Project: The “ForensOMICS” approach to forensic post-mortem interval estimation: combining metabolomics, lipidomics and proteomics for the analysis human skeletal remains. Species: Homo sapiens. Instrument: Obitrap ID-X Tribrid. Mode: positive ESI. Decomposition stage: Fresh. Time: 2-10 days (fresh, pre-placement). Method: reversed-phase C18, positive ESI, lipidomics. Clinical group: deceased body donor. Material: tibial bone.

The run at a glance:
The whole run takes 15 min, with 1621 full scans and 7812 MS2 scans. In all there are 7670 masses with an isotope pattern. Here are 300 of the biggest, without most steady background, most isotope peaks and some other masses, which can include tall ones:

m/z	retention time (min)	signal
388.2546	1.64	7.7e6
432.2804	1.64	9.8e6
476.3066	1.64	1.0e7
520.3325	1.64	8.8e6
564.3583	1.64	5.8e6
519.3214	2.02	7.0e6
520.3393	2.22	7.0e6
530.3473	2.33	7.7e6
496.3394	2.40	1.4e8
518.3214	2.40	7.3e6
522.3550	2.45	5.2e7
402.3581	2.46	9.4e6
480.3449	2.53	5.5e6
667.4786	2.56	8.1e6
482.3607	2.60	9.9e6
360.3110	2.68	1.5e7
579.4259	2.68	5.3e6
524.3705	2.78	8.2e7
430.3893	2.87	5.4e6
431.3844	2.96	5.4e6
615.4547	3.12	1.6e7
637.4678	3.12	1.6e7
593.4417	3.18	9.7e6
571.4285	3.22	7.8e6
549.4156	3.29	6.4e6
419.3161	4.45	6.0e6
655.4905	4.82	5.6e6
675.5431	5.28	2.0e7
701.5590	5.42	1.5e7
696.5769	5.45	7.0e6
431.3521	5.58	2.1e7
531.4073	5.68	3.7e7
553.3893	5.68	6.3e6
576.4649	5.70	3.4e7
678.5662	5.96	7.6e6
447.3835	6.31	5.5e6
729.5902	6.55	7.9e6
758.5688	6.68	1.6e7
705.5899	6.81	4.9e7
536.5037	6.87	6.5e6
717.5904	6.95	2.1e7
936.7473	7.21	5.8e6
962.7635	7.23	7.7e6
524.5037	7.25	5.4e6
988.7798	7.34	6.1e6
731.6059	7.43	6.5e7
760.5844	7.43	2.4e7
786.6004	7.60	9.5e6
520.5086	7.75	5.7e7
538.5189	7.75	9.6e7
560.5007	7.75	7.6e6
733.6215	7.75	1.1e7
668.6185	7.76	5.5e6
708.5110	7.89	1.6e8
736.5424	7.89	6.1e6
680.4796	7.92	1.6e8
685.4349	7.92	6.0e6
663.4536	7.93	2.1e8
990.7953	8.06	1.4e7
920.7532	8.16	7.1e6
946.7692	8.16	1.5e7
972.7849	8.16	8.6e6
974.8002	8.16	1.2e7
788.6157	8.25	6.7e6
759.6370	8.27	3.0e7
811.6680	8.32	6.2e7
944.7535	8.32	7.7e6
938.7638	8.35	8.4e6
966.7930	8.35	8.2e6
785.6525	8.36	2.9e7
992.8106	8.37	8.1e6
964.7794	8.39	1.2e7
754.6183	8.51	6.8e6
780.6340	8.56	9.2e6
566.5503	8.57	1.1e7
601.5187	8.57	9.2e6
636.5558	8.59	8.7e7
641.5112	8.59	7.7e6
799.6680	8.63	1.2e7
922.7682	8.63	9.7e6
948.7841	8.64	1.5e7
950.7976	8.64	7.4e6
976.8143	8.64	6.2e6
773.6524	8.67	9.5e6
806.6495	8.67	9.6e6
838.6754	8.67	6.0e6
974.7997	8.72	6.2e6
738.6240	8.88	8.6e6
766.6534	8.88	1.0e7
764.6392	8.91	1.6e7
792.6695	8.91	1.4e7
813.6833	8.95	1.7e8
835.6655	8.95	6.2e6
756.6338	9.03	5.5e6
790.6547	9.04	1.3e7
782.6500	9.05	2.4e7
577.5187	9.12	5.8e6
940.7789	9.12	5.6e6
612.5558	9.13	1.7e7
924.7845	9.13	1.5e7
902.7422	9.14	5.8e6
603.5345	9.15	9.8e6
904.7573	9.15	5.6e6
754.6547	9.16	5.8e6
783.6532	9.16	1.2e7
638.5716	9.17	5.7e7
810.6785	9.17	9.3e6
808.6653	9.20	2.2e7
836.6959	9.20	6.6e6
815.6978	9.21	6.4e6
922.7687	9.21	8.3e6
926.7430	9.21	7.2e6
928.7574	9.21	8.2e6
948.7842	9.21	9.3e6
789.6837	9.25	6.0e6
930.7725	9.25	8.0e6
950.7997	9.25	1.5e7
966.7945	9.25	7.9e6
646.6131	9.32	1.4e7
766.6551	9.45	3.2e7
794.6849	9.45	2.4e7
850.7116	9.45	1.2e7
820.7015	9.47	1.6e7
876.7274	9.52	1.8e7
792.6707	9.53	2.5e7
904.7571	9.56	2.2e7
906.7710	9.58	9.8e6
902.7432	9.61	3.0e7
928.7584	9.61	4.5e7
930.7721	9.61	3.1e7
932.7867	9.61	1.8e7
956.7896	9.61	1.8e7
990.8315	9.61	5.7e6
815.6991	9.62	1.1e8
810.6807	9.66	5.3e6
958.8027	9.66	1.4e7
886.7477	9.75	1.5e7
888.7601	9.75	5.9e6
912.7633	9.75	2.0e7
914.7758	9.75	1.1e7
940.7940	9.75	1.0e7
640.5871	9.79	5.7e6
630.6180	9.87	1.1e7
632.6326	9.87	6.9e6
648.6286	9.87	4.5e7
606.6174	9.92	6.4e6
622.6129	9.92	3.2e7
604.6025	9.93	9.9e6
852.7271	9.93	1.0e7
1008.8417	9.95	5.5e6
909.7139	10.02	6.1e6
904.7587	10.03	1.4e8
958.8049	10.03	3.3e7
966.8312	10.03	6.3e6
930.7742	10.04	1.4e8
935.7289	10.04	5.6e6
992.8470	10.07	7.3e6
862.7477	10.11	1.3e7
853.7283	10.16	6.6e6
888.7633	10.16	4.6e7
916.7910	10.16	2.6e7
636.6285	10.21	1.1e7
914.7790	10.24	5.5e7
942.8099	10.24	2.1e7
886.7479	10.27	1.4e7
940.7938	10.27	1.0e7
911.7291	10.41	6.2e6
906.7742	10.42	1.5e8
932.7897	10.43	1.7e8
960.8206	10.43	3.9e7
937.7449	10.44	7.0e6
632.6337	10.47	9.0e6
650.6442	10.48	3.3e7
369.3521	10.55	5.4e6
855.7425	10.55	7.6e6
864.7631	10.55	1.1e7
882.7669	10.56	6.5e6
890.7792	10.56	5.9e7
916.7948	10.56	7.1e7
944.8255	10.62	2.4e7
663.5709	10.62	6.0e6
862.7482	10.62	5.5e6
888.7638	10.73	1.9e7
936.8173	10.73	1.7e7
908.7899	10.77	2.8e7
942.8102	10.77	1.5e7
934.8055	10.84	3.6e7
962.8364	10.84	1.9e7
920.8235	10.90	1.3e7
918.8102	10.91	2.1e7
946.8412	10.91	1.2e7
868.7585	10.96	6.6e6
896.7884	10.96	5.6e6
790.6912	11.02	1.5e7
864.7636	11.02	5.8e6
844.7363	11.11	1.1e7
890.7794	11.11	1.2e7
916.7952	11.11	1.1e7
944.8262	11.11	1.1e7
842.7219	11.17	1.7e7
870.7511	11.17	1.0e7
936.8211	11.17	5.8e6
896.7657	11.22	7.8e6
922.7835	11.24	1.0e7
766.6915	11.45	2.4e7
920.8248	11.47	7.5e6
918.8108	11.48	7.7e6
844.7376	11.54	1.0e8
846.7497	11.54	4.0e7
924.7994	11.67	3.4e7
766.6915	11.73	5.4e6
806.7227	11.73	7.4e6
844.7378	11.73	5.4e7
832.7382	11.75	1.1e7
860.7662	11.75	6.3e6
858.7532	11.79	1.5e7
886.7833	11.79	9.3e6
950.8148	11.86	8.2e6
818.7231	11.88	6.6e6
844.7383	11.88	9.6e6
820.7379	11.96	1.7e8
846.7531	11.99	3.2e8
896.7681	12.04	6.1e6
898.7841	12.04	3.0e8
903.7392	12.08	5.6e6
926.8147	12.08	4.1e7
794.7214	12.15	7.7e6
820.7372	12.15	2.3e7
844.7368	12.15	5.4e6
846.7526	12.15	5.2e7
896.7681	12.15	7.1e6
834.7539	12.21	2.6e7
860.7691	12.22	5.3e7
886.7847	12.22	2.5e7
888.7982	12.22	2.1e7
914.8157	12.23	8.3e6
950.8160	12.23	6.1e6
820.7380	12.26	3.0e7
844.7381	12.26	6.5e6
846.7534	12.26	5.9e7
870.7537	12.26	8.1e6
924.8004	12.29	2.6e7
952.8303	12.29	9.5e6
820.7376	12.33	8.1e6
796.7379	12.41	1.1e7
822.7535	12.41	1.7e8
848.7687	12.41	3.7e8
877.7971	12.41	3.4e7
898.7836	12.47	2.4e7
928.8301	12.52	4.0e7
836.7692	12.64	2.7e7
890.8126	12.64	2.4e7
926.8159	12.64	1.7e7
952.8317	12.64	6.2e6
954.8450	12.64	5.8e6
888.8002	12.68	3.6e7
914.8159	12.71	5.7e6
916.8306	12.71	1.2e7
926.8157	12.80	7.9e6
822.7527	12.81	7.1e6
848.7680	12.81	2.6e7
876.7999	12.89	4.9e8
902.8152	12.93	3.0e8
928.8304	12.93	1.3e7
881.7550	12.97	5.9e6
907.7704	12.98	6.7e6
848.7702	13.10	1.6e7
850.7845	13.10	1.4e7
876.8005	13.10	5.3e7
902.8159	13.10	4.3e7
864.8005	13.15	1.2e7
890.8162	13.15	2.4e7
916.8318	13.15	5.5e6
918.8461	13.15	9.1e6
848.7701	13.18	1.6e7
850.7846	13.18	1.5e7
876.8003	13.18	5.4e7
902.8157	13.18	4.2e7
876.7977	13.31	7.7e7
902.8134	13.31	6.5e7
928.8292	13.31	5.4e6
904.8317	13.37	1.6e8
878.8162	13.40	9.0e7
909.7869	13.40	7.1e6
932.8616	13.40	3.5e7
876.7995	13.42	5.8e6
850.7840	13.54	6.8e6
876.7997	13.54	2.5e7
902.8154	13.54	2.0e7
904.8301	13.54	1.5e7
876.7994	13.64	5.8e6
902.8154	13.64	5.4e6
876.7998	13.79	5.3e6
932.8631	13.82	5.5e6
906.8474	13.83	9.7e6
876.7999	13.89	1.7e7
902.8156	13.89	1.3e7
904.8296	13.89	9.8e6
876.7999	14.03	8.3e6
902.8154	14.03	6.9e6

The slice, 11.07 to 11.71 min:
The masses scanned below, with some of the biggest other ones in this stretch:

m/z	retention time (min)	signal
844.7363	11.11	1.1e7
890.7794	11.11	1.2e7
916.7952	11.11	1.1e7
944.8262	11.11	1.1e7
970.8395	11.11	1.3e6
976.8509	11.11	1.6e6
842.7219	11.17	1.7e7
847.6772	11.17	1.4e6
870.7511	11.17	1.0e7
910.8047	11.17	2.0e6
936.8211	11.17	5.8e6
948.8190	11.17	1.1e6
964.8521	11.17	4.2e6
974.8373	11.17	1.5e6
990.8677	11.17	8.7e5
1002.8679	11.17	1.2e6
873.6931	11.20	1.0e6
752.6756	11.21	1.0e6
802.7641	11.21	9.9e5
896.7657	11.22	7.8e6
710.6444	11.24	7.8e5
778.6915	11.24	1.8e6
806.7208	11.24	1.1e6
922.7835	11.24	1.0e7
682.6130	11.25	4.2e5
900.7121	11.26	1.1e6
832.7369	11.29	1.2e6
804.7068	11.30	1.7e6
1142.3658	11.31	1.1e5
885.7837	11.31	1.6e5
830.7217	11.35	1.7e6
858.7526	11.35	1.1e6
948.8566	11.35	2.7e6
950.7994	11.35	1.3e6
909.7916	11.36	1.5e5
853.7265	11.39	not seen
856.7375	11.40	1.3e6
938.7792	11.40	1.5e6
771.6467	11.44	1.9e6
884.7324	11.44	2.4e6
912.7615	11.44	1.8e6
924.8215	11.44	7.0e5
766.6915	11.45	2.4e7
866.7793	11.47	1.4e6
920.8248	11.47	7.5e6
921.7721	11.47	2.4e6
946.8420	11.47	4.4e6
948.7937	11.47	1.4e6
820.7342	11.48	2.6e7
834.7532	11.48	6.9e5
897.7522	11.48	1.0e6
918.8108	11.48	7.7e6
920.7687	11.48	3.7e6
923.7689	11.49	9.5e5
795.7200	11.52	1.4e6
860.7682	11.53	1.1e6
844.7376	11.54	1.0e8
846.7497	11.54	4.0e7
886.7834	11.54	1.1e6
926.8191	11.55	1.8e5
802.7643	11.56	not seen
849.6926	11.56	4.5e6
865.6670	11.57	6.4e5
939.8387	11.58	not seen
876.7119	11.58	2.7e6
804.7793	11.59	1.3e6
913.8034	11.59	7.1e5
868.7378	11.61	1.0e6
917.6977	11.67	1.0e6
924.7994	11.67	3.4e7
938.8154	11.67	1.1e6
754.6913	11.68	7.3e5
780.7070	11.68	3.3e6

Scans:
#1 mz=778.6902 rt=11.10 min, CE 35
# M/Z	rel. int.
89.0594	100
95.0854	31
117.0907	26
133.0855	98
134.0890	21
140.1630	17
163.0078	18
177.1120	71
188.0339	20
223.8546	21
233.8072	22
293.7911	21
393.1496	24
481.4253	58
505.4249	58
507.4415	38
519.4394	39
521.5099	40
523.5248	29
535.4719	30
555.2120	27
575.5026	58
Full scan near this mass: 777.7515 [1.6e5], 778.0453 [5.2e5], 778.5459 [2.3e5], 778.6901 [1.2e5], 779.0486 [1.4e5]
Ion formula probably C48H92NO6+. The spectrum may be mixed.
Peaks:
  95.0854 C7H11+
  117.0907 C6H13O2+
  481.4253 C30H57O4+
  505.4249 C32H57O4+
  519.4394 C33H59O4+
  535.4719 C34H63O4+
  575.5026 C37H67O4+

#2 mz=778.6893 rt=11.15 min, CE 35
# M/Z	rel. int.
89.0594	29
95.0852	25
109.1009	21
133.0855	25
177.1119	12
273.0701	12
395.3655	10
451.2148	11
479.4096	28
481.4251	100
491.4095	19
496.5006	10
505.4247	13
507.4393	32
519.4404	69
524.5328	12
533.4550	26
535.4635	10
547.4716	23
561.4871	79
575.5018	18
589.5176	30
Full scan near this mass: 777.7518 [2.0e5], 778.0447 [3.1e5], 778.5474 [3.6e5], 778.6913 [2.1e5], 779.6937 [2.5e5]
By mass alone: 133.0855 C6H13O3+, 109.1009 C8H13+, 95.0852 C7H11+, 89.0594 C4H9O2+. Often a marker: 133.0855 (polyethylene glycol unit), 89.0594 (polyethylene glycol unit); isomers are possible. Formula: undetermined. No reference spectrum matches. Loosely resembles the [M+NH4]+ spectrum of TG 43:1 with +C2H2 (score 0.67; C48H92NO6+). The spectrum may be mixed.

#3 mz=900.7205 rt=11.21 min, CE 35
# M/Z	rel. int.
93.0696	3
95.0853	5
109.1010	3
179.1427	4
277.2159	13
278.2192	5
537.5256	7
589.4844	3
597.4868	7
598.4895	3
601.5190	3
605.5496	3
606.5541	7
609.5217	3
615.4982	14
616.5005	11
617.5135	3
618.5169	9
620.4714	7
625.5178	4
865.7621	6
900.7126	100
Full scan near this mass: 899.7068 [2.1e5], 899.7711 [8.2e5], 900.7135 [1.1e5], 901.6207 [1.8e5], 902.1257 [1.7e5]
By mass alone: 109.1010 C8H13+, 95.0853 C7H11+, 93.0696 C7H9+. Formula: undetermined. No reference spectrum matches. The spectrum may be mixed.

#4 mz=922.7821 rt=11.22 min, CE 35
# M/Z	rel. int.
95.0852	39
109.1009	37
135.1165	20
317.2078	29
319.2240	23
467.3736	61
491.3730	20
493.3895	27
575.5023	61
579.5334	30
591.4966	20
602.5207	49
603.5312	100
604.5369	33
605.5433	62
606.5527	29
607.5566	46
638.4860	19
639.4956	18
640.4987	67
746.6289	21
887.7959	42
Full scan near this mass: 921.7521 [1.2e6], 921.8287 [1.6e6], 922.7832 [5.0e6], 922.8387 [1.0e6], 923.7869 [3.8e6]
Ion formula probably C59H104NO6+. A better scan would help confirm this.
Peaks:
  95.0852 C7H11+
  109.1009 C8H13+
  135.1165 C10H15+
  467.3736 C28H51O5+
  491.3730 C30H51O5+
  493.3895 C33H51NO2+•
  575.5023 C37H67O4+
  579.5334 C37H71O4+
  591.4966 C37H67O5+
  603.5312 C39H71O4+
  639.4956 C41H67O5+
  746.6289 C46H84NO6+

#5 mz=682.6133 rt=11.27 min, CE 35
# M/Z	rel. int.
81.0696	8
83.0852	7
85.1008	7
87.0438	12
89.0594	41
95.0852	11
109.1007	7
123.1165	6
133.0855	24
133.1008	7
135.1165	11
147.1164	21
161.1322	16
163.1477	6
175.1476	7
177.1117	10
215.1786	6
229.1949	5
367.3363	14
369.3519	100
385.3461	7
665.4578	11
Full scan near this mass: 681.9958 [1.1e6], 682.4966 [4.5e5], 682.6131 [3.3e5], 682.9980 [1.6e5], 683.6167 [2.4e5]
Probably CE 18:2;O, C45H76O3, as [M+NH4]+. The spectrum may be mixed.
Peaks:
  81.0696 C6H9+
  83.0852 C6H11+
  85.1008 C6H13+
  87.0438 C4H7O2+
  95.0852 C7H11+
  109.1007 C8H13+
  123.1165 C9H15+
  133.1008 C10H13+
  135.1165 C10H15+
  147.1164 C11H15+
  161.1322 C12H17+
  163.1477 C12H19+
  175.1476 C13H19+
  215.1786 C16H23+
  229.1949 C17H25+
  367.3363 C27H43+
  369.3519 C27H45+
  385.3461 C27H45O+

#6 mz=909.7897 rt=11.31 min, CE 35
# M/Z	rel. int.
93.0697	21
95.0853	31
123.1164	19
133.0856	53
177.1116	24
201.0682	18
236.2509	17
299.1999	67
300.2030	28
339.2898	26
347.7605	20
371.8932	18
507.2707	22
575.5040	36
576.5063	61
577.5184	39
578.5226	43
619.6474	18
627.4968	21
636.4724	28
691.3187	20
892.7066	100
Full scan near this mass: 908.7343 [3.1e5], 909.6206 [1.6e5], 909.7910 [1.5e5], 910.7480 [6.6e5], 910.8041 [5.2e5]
Ion formula probably C59H105O6+. A better scan would help confirm this. The spectrum may be mixed.

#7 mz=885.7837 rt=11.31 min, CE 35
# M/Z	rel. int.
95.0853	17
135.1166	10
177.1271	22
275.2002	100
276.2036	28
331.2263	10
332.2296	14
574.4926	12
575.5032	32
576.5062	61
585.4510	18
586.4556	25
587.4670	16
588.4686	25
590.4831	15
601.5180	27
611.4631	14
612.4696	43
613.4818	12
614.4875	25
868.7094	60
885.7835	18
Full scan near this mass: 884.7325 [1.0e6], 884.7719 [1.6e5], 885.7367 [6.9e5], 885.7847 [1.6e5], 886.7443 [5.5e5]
By mass alone: 135.1166 C10H15+, 95.0853 C7H11+. Formula: undetermined. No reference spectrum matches. The spectrum may be mixed.

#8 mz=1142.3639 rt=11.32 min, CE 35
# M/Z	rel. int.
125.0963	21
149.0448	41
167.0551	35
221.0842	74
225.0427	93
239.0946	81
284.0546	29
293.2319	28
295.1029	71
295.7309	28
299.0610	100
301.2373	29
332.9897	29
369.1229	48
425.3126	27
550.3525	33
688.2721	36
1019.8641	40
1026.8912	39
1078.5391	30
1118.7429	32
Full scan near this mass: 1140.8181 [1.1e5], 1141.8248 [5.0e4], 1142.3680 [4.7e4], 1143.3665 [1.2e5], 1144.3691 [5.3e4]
Likely siloxane background ion. A better scan would help confirm this. The spectrum may be mixed.

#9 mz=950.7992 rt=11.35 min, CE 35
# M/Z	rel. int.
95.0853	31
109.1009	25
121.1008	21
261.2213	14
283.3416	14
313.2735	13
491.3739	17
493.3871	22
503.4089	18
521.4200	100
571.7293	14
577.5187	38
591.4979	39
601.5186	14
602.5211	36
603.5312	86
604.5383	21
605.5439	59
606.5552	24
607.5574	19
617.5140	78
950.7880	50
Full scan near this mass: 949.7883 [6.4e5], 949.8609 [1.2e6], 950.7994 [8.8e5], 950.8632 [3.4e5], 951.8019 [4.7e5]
Ion formula probably C57H108NO9+. A better scan would help confirm this.
Peaks:
  95.0853 C7H11+
  109.1009 C8H13+
  121.1008 C9H13+
  261.2213 C18H29O+
  313.2735 C19H37O3+
  491.3739 C33H49NO2+•
  493.3871 C30H53O5+
  503.4089 C32H55O4+
  577.5187 C37H69O4+
  591.4979 C37H67O5+
  601.5186 C39H69O4+
  603.5312 C39H71O4+
  617.5140 C39H69O5+

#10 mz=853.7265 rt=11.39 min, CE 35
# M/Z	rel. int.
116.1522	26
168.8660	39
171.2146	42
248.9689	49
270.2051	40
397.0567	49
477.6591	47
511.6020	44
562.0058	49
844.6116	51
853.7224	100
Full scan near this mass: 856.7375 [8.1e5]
Ion formula probably C55H97O6+. This ion alone may not settle the call. Much of the strong signal is not assigned to this ion.

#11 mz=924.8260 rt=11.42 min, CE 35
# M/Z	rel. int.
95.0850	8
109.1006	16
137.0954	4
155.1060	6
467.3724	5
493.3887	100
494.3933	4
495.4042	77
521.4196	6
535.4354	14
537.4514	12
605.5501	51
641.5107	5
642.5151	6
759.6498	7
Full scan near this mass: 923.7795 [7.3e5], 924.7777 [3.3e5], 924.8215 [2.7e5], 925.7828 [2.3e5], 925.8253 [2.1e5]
By mass alone: 155.1060 C9H15O2+, 109.1006 C8H13+, 95.0850 C7H11+. Formula: undetermined. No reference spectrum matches. The spectrum may be mixed.

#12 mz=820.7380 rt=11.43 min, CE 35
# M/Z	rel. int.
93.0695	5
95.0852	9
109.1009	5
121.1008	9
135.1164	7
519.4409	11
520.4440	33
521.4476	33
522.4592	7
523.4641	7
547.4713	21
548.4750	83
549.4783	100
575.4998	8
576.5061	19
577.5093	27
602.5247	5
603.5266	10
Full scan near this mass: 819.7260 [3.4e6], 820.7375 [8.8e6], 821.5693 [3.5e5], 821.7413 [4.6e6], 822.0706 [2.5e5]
Composition C51H98NO6+; not identified further. A better scan would help confirm this.

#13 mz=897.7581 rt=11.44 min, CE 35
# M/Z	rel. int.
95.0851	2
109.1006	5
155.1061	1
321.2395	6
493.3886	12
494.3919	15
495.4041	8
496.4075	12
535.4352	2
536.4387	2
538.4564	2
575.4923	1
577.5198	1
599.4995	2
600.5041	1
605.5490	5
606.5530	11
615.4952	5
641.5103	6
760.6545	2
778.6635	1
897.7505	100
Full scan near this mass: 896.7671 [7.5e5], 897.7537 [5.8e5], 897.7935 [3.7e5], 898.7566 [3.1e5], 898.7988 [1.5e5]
By mass alone: 155.1061 C9H15O2+, 109.1006 C8H13+, 95.0851 C7H11+. Formula: undetermined. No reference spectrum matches.

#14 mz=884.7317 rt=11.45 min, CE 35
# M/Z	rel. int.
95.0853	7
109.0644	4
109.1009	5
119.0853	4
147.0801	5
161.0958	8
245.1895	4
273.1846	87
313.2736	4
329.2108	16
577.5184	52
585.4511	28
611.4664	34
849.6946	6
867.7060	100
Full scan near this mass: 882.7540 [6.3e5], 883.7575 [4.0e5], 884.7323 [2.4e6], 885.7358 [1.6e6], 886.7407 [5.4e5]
Ion formula probably C55H98NO7+.
Peaks:
  95.0853 C7H11+
  109.0644 C7H9O+
  109.1009 C8H13+
  119.0853 C9H11+
  147.0801 C10H11O+
  161.0958 C11H13O+
  245.1895 C17H25O+
  273.1846 C18H25O2+
  313.2736 C19H37O3+
  329.2108 C21H29O3+
  577.5184 C37H69O4+
  585.4511 C37H61O5+
  611.4664 C39H63O5+
  849.6946 C55H93O6+ loss of H2O + NH3
  867.7060 C55H95O7+ loss of NH3

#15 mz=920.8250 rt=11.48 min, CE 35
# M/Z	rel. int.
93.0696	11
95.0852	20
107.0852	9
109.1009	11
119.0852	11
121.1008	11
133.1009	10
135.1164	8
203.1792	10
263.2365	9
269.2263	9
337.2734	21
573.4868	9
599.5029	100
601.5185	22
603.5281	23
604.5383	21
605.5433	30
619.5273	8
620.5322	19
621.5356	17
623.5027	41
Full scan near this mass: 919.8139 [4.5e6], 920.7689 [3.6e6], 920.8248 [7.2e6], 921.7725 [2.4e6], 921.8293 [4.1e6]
Composition C57H110NO7+; not identified further. A better scan would help confirm this.

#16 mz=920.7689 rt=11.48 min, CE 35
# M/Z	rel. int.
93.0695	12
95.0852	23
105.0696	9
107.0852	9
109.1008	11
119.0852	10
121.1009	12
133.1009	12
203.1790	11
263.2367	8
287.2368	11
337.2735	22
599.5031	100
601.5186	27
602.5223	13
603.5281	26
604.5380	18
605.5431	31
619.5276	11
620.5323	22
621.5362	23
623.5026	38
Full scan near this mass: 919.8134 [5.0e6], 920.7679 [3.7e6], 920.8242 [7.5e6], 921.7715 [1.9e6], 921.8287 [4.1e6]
Ion formula probably C59H102NO6+. The spectrum may be mixed.
Peaks:
  93.0695 C7H9+
  95.0852 C7H11+
  105.0696 C8H9+
  107.0852 C8H11+
  109.1008 C8H13+
  119.0852 C9H11+
  121.1009 C9H13+
  133.1009 C10H13+
  203.1790 C15H23+
  263.2367 C18H31O+
  287.2368 C20H31O+
  337.2735 C21H37O3+
  599.5031 C39H67O4+
  601.5186 C39H69O4+
  619.5276 C39H71O5+
  623.5026 C41H67O4+

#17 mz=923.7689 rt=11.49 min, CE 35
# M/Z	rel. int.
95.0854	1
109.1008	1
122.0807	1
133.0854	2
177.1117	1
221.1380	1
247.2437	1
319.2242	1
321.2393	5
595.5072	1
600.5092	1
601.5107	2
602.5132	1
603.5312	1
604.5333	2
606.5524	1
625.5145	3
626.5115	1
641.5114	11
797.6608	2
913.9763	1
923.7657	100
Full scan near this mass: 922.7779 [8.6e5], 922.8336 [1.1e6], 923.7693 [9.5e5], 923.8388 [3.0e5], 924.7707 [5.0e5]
Ion formula probably C57H104NaO7+.
Peaks:
  95.0854 C7H11+
  109.1008 C8H13+
  319.2242 C18H32NaO3+
  321.2393 C18H34NaO3+
  595.5072 C40H67O3+
  625.5145 C39H70NaO4+
  923.7657 precursor

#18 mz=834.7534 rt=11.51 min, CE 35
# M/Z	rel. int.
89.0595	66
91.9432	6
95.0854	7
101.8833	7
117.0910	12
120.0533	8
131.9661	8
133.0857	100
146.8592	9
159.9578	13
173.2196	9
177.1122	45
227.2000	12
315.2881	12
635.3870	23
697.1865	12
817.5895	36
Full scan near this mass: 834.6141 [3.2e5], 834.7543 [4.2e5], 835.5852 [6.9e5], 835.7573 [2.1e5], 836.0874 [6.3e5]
Ion formula probably C52H100NO6+.
Peaks:
  95.0854 C7H11+
  117.0910 C6H13O2+
  227.2000 C14H27O2+
  315.2881 C19H39O3+

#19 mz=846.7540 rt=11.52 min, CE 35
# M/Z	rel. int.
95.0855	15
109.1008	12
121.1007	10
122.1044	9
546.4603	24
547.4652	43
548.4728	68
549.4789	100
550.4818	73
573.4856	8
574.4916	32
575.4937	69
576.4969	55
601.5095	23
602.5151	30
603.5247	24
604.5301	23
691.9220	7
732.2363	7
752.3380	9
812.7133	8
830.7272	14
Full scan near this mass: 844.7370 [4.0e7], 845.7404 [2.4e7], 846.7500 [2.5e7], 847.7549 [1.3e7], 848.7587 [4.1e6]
Composition C53H100NO6+; not identified further.

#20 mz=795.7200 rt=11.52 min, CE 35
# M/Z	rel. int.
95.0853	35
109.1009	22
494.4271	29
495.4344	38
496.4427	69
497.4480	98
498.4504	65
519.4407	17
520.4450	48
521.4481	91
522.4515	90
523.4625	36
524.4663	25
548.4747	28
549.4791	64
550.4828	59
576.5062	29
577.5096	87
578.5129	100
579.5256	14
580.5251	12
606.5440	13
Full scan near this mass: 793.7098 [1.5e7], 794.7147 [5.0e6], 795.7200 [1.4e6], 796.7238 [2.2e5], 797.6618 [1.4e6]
By mass alone: 109.1009 C8H13+, 95.0853 C7H11+. Formula: undetermined. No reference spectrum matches.

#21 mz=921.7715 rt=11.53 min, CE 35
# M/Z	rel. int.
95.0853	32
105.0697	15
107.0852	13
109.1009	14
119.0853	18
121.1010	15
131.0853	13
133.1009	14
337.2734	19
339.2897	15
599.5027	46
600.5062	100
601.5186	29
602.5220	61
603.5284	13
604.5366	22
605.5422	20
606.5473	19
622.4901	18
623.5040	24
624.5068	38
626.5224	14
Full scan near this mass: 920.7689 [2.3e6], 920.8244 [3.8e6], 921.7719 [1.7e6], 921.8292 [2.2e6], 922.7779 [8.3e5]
Composition C59H102NO6+; not identified further. The selected precursor is its M+1 isotope peak. The spectrum may be mixed.

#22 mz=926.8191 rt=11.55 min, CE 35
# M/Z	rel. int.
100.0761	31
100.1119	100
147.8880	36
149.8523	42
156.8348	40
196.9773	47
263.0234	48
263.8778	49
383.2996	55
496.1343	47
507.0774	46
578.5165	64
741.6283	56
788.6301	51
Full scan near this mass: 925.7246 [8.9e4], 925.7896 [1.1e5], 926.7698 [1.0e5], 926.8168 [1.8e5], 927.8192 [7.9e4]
Composition C59H108NO6+; not identified further. A better scan would help confirm this.

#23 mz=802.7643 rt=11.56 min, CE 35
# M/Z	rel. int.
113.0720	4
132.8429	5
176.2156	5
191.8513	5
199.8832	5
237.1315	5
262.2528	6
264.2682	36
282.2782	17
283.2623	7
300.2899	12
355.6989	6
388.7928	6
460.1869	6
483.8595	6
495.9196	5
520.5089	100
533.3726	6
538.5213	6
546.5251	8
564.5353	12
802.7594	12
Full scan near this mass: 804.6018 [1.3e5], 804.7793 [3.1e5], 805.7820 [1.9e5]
Ion formula probably C52H100NO4+.
Structure candidates for C52H99NO4 [M+H]+, most likely first:
  CCCCCCCCC=CCCCCCCCC(=O)OCC(NC(=O)CCCCCCCCCCCCCCC)C(O)C=CCCCCCCCCCCCCC 29%
  CCCCCCCCC=CCCCCCCCC(=O)NC(COC(=O)CCCCCCCCCCCCCCC)C(O)C=CCCCCCCCCCCCCC 7%
  not listed 64%
Peaks:
  262.2528 C18H32N+
  264.2682 C18H34N+
  282.2782 C18H36NO+
  283.2623 C18H35O2+
  300.2899 C18H38NO2+
  520.5089 C34H66NO2+
  546.5251 C36H68NO2+
  564.5353 C36H70NO3+
  802.7594 precursor

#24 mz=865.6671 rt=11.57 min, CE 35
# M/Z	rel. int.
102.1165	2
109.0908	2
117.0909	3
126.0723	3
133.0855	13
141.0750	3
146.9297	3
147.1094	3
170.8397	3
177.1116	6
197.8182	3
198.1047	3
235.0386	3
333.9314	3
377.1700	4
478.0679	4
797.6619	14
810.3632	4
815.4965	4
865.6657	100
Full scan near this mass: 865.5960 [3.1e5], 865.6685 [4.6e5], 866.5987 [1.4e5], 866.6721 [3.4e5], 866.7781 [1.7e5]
Ion formula probably C53H94KO6+. This ion alone may not settle the call.

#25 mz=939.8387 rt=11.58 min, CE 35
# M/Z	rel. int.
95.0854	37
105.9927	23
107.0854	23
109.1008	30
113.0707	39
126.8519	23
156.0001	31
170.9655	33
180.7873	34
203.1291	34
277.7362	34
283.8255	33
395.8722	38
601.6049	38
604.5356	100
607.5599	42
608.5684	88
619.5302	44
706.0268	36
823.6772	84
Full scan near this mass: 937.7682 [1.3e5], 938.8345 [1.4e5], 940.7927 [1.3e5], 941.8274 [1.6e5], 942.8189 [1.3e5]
Ion formula probably C61H111O6+. A better scan would help confirm this. Much of the strong signal is not assigned to this ion.

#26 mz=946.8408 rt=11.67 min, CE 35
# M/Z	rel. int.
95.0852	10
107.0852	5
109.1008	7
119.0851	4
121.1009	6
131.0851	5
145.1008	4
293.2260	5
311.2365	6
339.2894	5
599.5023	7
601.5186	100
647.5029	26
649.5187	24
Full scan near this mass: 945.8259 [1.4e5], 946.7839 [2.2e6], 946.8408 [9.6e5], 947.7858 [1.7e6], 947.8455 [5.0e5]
Likely formula C59H108O7 ([M+NH4]+, ion C59H112NO7+). A better scan would help confirm this. The spectrum may be mixed.
Peaks:
  95.0852 C7H11+
  107.0852 C8H11+
  109.1008 C8H13+
  119.0851 C9H11+
  121.1009 C9H13+
  131.0851 C10H11+
  145.1008 C11H13+
  293.2260 C22H29+
  311.2365 C22H31O+
  339.2894 C21H39O3+
  601.5186 C39H69O4+

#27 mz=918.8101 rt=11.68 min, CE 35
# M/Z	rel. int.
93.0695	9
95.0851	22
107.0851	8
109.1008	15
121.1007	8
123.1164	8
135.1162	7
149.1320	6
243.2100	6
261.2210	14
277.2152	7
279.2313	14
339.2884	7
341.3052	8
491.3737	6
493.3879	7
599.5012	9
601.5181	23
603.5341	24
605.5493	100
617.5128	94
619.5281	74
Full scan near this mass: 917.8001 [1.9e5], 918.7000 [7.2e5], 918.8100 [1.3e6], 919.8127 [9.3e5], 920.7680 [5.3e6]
Likely formula C57H104O7 ([M+NH4]+, ion C57H108NO7+).
Peaks:
  93.0695 C7H9+
  95.0851 C7H11+
  107.0851 C8H11+
  109.1008 C8H13+
  121.1007 C9H13+
  123.1164 C9H15+
  135.1162 C10H15+
  149.1320 C11H17+
  243.2100 C18H27+
  261.2210 C18H29O+
  277.2152 C18H29O2+
  279.2313 C18H31O2+
  339.2884 C21H39O3+
  341.3052 C21H41O3+
  491.3737 C30H51O5+
  493.3879 C30H53O5+
  601.5181 C39H69O4+
  603.5341 C39H71O4+
  605.5493 C39H73O4+
  617.5128 C39H69O5+
  619.5281 C39H71O5+

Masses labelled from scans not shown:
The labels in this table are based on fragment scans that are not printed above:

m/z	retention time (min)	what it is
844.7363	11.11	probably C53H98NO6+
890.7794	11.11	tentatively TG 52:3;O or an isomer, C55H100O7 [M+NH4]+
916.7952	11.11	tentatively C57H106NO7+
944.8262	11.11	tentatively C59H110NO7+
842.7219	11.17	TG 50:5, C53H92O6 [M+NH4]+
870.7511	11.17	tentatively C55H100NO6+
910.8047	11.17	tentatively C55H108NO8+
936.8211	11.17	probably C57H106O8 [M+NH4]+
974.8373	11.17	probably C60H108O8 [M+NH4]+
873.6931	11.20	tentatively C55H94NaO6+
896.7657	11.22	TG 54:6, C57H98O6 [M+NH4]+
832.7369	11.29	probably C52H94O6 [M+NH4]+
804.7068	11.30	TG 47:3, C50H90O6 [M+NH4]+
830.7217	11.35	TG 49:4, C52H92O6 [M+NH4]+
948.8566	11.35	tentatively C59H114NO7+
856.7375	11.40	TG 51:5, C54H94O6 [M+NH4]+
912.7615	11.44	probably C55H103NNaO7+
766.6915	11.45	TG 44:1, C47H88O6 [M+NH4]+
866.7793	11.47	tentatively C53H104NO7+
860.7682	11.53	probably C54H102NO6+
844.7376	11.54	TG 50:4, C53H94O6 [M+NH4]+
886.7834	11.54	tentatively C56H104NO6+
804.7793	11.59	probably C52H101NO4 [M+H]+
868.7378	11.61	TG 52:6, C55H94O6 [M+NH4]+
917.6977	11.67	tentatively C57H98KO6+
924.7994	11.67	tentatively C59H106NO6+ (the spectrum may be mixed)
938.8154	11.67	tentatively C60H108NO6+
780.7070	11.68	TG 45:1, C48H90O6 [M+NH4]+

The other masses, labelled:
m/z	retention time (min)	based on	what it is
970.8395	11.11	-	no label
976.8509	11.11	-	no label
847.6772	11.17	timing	probably [M+Na]+ of the molecule that gives 842.7219 (TG 50:5)
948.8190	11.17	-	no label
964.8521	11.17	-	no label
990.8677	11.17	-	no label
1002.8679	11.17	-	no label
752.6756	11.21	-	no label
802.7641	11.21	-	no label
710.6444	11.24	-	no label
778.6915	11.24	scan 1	tentatively C48H92NO6+ (the spectrum may be mixed)
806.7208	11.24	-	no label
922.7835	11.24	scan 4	tentatively C59H104NO6+
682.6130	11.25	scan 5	likely CE 18:2;O, C45H76O3 [M+NH4]+ (the spectrum may be mixed)
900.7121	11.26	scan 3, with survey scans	probably an isotope peak of 899.7086
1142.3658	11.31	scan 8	probably a siloxane background ion
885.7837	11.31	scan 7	no label
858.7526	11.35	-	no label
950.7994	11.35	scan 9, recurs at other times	tentatively C57H108NO9+ (perhaps background, or a peak's tail)
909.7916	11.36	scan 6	tentatively C59H105O6+ (the spectrum may be mixed)
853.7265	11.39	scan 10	tentatively C55H97O6+ (the spectrum may be mixed) (not in the survey scan, so doubtful)
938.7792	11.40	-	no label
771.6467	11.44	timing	probably [M+Na]+ of the molecule that gives 766.6915 (TG 44:1)
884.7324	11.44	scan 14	tentatively C55H98NO7+
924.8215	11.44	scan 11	no label
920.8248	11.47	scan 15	probably C57H110NO7+
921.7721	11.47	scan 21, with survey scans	probably an isotope peak of 920.7687
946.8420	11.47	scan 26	probably C59H108O7 [M+NH4]+ (the spectrum may be mixed)
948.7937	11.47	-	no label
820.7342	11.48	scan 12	probably C51H98NO6+
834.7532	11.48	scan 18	tentatively C52H100NO6+
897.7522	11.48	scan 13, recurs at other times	no label (perhaps background, or a peak's tail)
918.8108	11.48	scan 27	probably C57H104O7 [M+NH4]+
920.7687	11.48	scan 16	tentatively C59H102NO6+ (the spectrum may be mixed)
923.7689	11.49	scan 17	tentatively C57H104NaO7+
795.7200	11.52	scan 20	no label
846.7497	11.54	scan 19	probably C53H100NO6+
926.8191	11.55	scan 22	probably C59H108NO6+
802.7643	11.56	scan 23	tentatively C52H100NO4+ (not in the survey scan, so doubtful)
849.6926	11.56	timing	probably [M+Na]+ of the molecule that gives 844.7376 (TG 50:4)
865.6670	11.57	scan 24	tentatively C53H94KO6+
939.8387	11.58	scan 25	tentatively C61H111O6+ (the spectrum may be mixed) (not in the survey scan, so doubtful)
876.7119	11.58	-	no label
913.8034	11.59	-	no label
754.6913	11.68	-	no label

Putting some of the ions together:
- At 11.17 min, 2 masses probably come from one molecule, TG 50:5 (C53H92O6): 842.7219 [M+NH4]+ and 847.6772 [M+Na]+.
- At 11.45 min, 2 masses probably come from one molecule, TG 44:1 (C47H88O6): 766.6915 [M+NH4]+ and 771.6467 [M+Na]+.
- At 11.54 min, 2 masses probably come from one molecule, TG 50:4 (C53H94O6): 844.7376 [M+NH4]+ and 849.6926 [M+Na]+.